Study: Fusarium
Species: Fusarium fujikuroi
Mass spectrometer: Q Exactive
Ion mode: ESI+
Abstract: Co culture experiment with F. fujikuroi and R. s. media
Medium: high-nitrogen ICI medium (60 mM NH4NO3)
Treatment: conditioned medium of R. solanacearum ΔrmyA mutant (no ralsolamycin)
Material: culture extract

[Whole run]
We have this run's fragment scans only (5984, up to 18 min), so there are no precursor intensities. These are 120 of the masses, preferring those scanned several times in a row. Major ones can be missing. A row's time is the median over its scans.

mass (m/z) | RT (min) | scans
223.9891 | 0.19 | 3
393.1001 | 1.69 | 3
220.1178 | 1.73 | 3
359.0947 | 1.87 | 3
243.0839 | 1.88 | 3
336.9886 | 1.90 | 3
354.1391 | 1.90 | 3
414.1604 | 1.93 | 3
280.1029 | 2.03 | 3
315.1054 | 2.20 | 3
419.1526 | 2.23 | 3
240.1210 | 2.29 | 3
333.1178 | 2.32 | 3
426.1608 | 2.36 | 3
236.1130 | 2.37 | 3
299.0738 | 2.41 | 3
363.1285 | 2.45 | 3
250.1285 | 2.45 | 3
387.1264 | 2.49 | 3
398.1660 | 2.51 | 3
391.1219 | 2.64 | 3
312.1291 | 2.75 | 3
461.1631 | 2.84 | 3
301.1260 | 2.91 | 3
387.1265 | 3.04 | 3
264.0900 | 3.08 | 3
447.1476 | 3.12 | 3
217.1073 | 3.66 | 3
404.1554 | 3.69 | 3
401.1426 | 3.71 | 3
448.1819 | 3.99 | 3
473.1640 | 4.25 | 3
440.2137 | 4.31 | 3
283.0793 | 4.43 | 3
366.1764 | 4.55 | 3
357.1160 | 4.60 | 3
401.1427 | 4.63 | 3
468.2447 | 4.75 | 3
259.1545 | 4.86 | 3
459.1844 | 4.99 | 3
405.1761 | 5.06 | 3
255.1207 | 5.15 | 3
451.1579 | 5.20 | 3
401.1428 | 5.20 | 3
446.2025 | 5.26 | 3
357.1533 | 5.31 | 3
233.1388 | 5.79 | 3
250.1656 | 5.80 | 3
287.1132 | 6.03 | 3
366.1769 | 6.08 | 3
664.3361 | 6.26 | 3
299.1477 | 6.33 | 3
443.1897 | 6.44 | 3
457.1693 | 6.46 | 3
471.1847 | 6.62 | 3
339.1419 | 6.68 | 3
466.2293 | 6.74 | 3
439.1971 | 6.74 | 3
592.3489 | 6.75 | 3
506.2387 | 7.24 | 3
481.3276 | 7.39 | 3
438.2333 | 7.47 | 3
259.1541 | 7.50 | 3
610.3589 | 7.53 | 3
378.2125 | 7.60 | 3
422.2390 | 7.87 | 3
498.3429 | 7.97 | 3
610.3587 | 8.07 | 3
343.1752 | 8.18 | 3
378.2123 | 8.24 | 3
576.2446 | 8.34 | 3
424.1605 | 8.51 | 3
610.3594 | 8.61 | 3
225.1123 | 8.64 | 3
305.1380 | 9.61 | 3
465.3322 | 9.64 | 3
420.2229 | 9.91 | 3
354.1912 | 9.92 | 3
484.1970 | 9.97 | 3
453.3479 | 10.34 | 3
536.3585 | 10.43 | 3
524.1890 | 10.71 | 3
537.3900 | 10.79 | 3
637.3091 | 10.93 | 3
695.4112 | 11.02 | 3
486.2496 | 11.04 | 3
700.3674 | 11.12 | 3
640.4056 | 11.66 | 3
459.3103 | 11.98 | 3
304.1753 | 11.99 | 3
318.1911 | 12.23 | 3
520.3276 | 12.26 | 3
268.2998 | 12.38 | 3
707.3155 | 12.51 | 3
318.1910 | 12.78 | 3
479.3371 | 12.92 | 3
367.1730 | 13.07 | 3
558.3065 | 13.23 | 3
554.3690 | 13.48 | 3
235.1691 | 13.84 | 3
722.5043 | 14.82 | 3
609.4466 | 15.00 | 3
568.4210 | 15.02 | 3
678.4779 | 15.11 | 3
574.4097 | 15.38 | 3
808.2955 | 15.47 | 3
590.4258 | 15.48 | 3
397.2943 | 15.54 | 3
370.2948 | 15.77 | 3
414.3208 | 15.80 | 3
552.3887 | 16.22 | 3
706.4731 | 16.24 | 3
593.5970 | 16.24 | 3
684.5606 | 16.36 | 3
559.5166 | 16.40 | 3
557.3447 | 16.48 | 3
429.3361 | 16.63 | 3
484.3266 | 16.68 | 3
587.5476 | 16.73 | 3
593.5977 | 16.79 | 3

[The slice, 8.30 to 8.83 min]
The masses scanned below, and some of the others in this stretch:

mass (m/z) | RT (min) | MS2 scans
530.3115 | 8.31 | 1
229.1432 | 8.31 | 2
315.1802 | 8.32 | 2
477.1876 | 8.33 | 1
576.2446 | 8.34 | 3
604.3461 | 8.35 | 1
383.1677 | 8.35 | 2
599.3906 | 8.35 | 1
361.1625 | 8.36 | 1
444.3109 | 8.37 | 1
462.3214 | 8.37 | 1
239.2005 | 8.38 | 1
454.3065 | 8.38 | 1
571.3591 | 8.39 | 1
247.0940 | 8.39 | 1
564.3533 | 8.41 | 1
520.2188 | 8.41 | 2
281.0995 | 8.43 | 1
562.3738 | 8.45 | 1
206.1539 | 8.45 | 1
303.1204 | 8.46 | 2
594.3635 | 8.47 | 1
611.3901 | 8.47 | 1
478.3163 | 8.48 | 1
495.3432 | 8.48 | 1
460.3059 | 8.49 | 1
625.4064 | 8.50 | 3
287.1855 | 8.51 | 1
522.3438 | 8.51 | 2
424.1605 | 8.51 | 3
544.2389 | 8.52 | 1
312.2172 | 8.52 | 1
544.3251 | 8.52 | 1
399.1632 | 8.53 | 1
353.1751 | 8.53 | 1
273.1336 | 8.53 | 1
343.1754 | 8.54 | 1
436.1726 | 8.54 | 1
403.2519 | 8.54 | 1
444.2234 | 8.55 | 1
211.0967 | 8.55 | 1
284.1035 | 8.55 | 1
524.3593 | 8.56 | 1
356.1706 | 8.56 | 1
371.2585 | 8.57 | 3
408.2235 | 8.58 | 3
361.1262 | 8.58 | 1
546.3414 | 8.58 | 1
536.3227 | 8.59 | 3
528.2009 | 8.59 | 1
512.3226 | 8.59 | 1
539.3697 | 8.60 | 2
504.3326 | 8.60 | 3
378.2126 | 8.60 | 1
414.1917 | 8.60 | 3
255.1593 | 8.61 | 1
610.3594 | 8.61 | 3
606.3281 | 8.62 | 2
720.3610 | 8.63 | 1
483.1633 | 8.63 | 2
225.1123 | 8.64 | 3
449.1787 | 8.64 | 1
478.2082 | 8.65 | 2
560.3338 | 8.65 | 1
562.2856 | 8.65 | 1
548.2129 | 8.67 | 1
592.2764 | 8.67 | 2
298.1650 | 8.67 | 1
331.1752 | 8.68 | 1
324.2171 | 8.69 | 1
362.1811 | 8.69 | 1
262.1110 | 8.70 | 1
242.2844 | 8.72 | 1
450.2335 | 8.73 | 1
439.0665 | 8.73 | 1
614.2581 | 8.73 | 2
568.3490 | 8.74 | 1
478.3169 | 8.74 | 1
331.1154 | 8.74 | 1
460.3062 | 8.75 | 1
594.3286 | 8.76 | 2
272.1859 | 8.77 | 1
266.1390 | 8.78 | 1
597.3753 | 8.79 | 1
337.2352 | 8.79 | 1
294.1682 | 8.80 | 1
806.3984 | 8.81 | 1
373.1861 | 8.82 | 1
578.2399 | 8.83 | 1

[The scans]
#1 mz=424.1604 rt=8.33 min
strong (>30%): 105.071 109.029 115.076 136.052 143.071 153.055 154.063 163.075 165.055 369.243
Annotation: Small ions: 105.071 C8H9+.

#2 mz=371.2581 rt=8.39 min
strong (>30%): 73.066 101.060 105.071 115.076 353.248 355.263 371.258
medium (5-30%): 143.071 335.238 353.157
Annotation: Precursor ion composition C24H35O3+; no structure assigned.

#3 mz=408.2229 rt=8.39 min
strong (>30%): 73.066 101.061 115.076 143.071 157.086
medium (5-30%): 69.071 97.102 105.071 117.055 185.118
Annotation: C18H34NO9+; most likely C18H30O9 as [M+NH4]+. No structure assigned. (p = 0.87)

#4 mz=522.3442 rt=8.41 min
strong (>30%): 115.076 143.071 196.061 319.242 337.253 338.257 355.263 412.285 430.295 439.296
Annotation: C29H48NO7+; most likely C29H47NO7 as [M+H]+. No structure assigned. (p = 0.93)

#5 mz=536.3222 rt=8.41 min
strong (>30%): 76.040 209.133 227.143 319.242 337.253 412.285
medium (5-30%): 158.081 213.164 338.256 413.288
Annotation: Small ions: 76.040 C2H6NO2+.

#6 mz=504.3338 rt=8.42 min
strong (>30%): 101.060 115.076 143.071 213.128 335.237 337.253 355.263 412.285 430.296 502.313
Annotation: Ion formula probably C29H46NO6+. A better scan would help confirm this. (p = 0.89)

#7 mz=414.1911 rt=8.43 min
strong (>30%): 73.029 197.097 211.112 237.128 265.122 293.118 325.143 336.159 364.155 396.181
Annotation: The ion is C23H28NO6+. (p = 1.00)

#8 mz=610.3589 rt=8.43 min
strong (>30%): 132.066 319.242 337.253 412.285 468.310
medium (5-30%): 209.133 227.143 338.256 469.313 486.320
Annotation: Ranked ion formulas (unconfirmed): C32H52NO10+ 0.35. Small ions: 132.066 C5H10NO3+.

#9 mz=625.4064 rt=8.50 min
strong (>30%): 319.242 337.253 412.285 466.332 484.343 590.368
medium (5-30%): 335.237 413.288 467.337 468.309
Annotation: C33H57N2O9+; most likely C33H53NO9 as [M+NH4]+. No structure assigned. (p = 0.72)

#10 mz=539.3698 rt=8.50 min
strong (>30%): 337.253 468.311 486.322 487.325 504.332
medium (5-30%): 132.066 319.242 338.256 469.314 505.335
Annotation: C29H51N2O7+; most likely C29H47NO7 as [M+NH4]+. No structure assigned. (p = 0.98)

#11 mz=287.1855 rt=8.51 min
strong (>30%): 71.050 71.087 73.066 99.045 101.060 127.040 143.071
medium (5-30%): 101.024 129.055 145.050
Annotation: Ranked ion formulas (unconfirmed): C15H27O5+ 0.76. If right, neutral C15H26O5, [M+H]+. Small ions: 101.060 C5H9O2+, 99.045 C5H7O2+, 73.066 C4H9O+, 71.087 C5H11+, 71.050 C4H7O+.

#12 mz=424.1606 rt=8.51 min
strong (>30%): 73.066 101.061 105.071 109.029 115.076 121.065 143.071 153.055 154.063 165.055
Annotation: Ranked ion formulas (unconfirmed): C20H26NO9+ 0.44. Small ions: 105.071 C8H9+, 101.061 C5H9O2+, 73.066 C4H9O+.

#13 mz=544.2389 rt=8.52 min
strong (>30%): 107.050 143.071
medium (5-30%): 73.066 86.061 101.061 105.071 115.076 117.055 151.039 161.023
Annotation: Ranked ion formulas (unconfirmed): C25H38NO12+ 0.39. Small ions: 117.055 C5H9O3+, 105.071 C8H9+, 101.061 C5H9O2+, 86.061 C4H8NO+, 73.066 C4H9O+.

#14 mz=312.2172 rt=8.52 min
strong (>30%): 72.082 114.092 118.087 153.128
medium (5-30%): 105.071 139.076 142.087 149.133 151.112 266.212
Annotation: C17H30NO4+; most likely C17H29NO4 as [M+H]+. No structure assigned. (p = 0.94).
Ranked candidates for C17H29NO4 [M+H]+: CCCCCC1C(=O)CCC1CC(=O)NC(C(=O)O)C(C)C (in silico): 0.19; not listed: 0.81

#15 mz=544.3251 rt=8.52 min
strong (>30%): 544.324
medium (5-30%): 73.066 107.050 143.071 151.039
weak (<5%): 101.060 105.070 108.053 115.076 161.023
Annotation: Appears at about the same time as scan 4, and together they fit one molecule, C29H47NO7, as [M+H]+ there and [M+Na]+ here. Without that clue: Ranked ion formulas (unconfirmed): C31H46NO7+ 0.42; C24H51NO10P+ 0.28. Small ions: 105.070 C8H9+, 101.060 C5H9O2+, 73.066 C4H9O+.

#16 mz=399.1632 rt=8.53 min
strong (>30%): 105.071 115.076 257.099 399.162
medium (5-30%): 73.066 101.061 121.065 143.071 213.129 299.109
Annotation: Ranked ion formulas (unconfirmed): C23H27O4S+ 0.08. Small ions: 105.071 C8H9+, 101.061 C5H9O2+, 73.066 C4H9O+.

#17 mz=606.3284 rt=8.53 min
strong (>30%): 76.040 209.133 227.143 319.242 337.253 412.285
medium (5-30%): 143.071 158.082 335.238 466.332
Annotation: Ion formula probably C32H48NO10+. (p = 0.55)

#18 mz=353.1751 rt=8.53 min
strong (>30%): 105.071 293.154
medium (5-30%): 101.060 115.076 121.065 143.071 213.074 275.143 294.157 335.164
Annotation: Level 4: C22H25O4+.

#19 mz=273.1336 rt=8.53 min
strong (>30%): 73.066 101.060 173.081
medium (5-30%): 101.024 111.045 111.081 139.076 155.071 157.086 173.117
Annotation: Ion formula probably C13H21O6+. Another ion of the same compound would help confirm this. (p = 0.79)

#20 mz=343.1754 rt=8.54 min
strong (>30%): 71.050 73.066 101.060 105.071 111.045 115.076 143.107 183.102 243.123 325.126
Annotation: Ranked ion formulas (unconfirmed): C17H27O7+ 0.70. If right, neutral C17H26O7, [M+H]+. Small ions: 105.071 C8H9+, 101.060 C5H9O2+, 73.066 C4H9O+, 71.050 C4H7O+.

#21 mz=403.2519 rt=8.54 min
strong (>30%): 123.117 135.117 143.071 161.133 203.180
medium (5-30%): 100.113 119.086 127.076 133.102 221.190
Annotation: Small ions: 161.133 C12H17+, 135.117 C10H15+, 133.102 C10H13+, 123.117 C9H15+, 100.113 C6H14N+.

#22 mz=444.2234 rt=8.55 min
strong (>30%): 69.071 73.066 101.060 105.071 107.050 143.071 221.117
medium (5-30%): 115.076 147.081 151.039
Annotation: Ranked ion formulas (unconfirmed): C21H34NO9+ 0.57. Small ions: 105.071 C8H9+, 101.060 C5H9O2+, 73.066 C4H9O+, 69.071 C5H9+.

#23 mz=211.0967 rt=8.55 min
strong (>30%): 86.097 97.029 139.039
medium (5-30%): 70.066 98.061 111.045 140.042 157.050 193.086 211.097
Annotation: Mass differences fit H2O to 193.086. Small ions: 97.029 C5H5O2+, 70.066 C4H8N+. Possible markers: 70.066 (proline immonium).

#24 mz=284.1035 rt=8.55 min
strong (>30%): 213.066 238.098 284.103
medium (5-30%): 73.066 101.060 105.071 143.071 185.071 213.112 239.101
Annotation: C15H14N3O3+; most likely C15H13N3O3 as [M+H]+. No structure assigned. (p = 0.97).
Ranked candidates for C15H13N3O3 [M+H]+: 2-(9H-pyrido[3,4-b]indole-3-carbonylamino)propanoic acid, CC(NC(=O)c1cc2c(cn1)[nH]c1ccccc12)C(=O)O: 0.28; CC(NC(=O)c1nccc2c1[nH]c1ccccc12)C(=O)O (in silico): 0.05; not listed: 0.67

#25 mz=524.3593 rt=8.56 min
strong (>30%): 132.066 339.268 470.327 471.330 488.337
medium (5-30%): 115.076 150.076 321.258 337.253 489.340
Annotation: C29H50NO7+; most likely C29H49NO7 as [M+H]+. No structure assigned. (p = 0.91).
Ranked candidates for C29H49NO7 [M+H]+: CC(CCC(=O)NCC(=O)OCC(O)CO)C1CCC2C3CCC4CC(O)CCC4(C)C3CC(O)C12C (in silico): 0.21; not listed: 0.79

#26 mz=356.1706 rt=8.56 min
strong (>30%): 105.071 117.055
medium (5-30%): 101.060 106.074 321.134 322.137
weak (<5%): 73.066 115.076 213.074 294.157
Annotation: Ranked ion formulas (unconfirmed): C17H26NO7+ 0.54. If right, neutral C17H22O7, [M+NH4]+. Mass differences fit H2O + NH3 to 321.134. Small ions: 117.055 C5H9O3+, 105.071 C8H9+, 101.060 C5H9O2+.

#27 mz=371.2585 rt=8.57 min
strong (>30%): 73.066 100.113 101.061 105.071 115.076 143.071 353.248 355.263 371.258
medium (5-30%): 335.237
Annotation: Mass differences fit H2O to 353.248. Small ions: 105.071 C8H9+, 101.061 C5H9O2+, 100.113 C6H14N+, 73.066 C4H9O+.

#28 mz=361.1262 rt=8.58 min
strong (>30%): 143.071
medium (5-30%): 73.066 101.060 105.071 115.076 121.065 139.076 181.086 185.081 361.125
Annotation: Ranked ion formulas (unconfirmed): C19H21O7+ 0.15; C12H26O10P+ 0.09. Small ions: 105.071 C8H9+, 101.060 C5H9O2+, 73.066 C4H9O+.

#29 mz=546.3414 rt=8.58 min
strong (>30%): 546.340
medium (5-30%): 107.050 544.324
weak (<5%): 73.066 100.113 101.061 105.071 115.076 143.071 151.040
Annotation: Comes out with scan 25, and together they fit one molecule, C29H49NO7, as [M+H]+ there and [M+Na]+ here. The ion is then C29H49NNaO7+.

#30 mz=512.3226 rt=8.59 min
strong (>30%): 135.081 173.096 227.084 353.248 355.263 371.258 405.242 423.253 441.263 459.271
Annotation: Unassigned.

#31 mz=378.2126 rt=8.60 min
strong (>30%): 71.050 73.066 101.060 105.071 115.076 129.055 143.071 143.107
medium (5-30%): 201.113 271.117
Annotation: The ion is C17H32NO8+. (p = 0.97)

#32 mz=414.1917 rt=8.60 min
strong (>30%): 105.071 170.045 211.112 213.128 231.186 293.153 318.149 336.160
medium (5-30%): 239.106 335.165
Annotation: C23H28NO6+; most likely C23H27NO6 as [M+H]+. No structure assigned. (p = 0.85)

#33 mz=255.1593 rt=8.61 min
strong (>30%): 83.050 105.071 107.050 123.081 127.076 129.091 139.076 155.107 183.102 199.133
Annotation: Ion formula probably C14H23O4+. (p = 0.82)

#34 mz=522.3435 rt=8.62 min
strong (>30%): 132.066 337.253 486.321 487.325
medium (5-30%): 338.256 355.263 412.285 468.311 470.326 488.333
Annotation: C29H48NO7+; most likely C29H47NO7 as [M+H]+. No structure assigned. (p = 0.97) Class: Steroids and steroid derivatives.

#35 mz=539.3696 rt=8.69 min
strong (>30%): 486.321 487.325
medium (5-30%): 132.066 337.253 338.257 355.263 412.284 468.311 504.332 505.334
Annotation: C29H51N2O7+; most likely C29H47NO7 as [M+NH4]+. No structure assigned. (p = 0.99)

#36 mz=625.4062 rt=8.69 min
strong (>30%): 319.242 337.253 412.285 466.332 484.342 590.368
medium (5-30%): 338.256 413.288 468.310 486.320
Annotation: C33H57N2O9+; most likely C33H53NO9 as [M+NH4]+. No structure assigned. (p = 0.71)

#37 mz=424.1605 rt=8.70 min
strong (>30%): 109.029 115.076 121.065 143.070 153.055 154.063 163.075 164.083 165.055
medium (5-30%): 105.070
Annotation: Ranked ion formulas (unconfirmed): C20H26NO9+ 0.52. Small ions: 105.070 C8H9+.

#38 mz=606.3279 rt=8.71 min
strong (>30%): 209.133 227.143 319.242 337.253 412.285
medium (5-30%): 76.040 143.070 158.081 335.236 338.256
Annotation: Ion formula probably C32H48NO10+. (p = 0.52)

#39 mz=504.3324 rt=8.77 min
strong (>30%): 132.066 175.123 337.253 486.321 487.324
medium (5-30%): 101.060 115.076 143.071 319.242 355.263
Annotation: This mass peaks at the same time as that of scan 10, and together they fit one molecule, C29H47NO7, as [M+NH4]+ there and [M+H-H2O]+ here. The ion is then C29H46NO6+.

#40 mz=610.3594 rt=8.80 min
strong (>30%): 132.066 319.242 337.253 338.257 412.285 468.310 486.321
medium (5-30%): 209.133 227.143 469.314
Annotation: Small ions: 132.066 C5H10NO3+.

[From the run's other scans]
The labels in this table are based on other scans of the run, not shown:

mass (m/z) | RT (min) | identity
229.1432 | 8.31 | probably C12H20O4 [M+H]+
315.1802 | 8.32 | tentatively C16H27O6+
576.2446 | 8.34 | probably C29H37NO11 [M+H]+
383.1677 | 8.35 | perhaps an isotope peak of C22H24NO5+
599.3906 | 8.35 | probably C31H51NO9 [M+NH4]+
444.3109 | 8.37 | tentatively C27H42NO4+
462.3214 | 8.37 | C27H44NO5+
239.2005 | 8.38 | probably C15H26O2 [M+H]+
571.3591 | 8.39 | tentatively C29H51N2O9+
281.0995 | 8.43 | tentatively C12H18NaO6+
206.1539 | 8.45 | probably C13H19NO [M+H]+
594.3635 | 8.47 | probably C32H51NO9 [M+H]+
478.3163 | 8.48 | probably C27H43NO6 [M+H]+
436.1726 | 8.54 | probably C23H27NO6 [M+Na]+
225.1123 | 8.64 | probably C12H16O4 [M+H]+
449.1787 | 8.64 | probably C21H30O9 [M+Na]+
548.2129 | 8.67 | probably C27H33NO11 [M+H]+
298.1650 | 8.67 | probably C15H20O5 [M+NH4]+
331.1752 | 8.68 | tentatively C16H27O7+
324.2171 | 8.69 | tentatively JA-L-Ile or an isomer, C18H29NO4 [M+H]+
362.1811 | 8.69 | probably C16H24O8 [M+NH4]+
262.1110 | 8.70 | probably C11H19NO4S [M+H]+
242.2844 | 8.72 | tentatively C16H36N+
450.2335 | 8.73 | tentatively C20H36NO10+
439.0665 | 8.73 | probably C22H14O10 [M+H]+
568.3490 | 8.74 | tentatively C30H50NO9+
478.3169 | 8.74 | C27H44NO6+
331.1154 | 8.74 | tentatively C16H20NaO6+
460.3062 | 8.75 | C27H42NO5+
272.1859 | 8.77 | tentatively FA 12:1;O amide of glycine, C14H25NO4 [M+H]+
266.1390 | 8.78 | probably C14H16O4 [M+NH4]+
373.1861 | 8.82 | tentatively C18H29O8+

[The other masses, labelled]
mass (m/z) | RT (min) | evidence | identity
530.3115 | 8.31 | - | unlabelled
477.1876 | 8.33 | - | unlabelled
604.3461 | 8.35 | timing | probably [M+Na]+ of the molecule that gives 599.3906 (C31H51NO9)
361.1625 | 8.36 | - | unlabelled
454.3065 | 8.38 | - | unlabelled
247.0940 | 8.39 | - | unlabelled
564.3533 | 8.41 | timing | probably [M+H-H2O]+ of the molecule that gives 599.3906 (C31H51NO9)
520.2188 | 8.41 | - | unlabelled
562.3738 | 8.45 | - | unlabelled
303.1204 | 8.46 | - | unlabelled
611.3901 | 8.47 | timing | probably [M+NH4]+ of the molecule that gives 594.3635 (C32H51NO9)
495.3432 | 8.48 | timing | probably [M+NH4]+ of the molecule that gives 478.3163 (C27H43NO6)
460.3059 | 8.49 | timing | probably [M+H-H2O]+ of the molecule that gives 478.3163 (C27H43NO6)
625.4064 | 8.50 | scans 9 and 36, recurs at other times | probably C33H53NO9 [M+NH4]+ (perhaps background, or a peak's tail)
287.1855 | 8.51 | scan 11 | unlabelled
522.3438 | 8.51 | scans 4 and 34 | probably C29H47NO7 [M+H]+
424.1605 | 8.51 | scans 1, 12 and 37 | unlabelled
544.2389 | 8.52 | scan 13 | unlabelled
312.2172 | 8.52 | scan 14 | probably C17H29NO4 [M+H]+
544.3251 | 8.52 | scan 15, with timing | probably [M+Na]+ of the molecule that gives 522.3438 (C29H47NO7)
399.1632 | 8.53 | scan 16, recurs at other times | unlabelled (perhaps background, or a peak's tail)
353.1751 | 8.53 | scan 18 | C22H25O4+
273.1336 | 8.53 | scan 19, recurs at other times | tentatively C13H21O6+ (perhaps background, or a peak's tail)
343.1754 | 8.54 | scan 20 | unlabelled
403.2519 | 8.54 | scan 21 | unlabelled
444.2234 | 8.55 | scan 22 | unlabelled
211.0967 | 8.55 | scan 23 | unlabelled
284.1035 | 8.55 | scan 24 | probably C15H13N3O3 [M+H]+
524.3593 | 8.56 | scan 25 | probably C29H49NO7 [M+H]+
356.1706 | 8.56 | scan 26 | unlabelled
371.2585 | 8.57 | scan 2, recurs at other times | C24H35O3+ (perhaps background, or a peak's tail)
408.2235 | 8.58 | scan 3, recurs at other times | probably C18H30O9 [M+NH4]+ (perhaps background, or a peak's tail)
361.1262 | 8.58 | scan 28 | unlabelled
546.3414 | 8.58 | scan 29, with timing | probably [M+Na]+ of the molecule that gives 524.3593 (C29H49NO7)
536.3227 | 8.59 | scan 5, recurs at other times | unlabelled (perhaps background, or a peak's tail)
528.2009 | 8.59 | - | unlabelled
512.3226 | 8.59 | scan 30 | unlabelled
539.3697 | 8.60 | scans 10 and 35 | probably C29H47NO7 [M+NH4]+
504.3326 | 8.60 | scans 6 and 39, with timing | probably [M+H-H2O]+ of the molecule that gives 539.3697 (C29H47NO7)
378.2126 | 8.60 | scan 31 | C17H32NO8+
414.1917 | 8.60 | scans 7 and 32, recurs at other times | probably C23H27NO6 [M+H]+ (perhaps background, or a peak's tail)
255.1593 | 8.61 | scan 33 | tentatively C14H23O4+
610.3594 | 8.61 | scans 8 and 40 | unlabelled
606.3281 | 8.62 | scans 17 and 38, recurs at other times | tentatively C32H48NO10+ (perhaps background, or a peak's tail)
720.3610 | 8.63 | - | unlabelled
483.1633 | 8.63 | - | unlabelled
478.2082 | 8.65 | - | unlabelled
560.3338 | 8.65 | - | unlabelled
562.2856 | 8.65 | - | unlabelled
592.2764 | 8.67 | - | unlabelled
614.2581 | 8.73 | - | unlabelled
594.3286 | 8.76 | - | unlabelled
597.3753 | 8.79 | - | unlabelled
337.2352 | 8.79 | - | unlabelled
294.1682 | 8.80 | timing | probably [M+Na]+ of the molecule that gives 272.1859 (tentatively FA 12:1;O amide of glycine)
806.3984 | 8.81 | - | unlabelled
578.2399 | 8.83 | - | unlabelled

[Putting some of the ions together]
- At 8.35 min, 3 masses probably come from one molecule, C31H51NO9: 599.3906 [M+NH4]+, 604.3461 [M+Na]+ and 564.3533 [M+H-H2O]+.
- At 8.47 min, 2 masses probably come from one molecule, C32H51NO9: 594.3635 [M+H]+ and 611.3901 [M+NH4]+.
- At 8.48 min, 3 masses probably come from one molecule, C27H43NO6: 478.3163 [M+H]+, 495.3432 [M+NH4]+ and 460.3059 [M+H-H2O]+.
- At 8.51 min, 2 masses probably come from one molecule, C29H47NO7: 522.3438 [M+H]+ and 544.3251 [M+Na]+.
- At 8.56 min, 2 masses probably come from one molecule, C29H49NO7: 524.3593 [M+H]+ and 546.3414 [M+Na]+.
- At 8.60 min, 2 masses probably come from one molecule, C29H47NO7: 539.3697 [M+NH4]+ and 504.3326 [M+H-H2O]+.
- At 8.77 min, 2 masses probably come from one molecule, tentatively FA 12:1;O amide of glycine (C14H25NO4): 272.1859 [M+H]+ and 294.1682 [M+Na]+.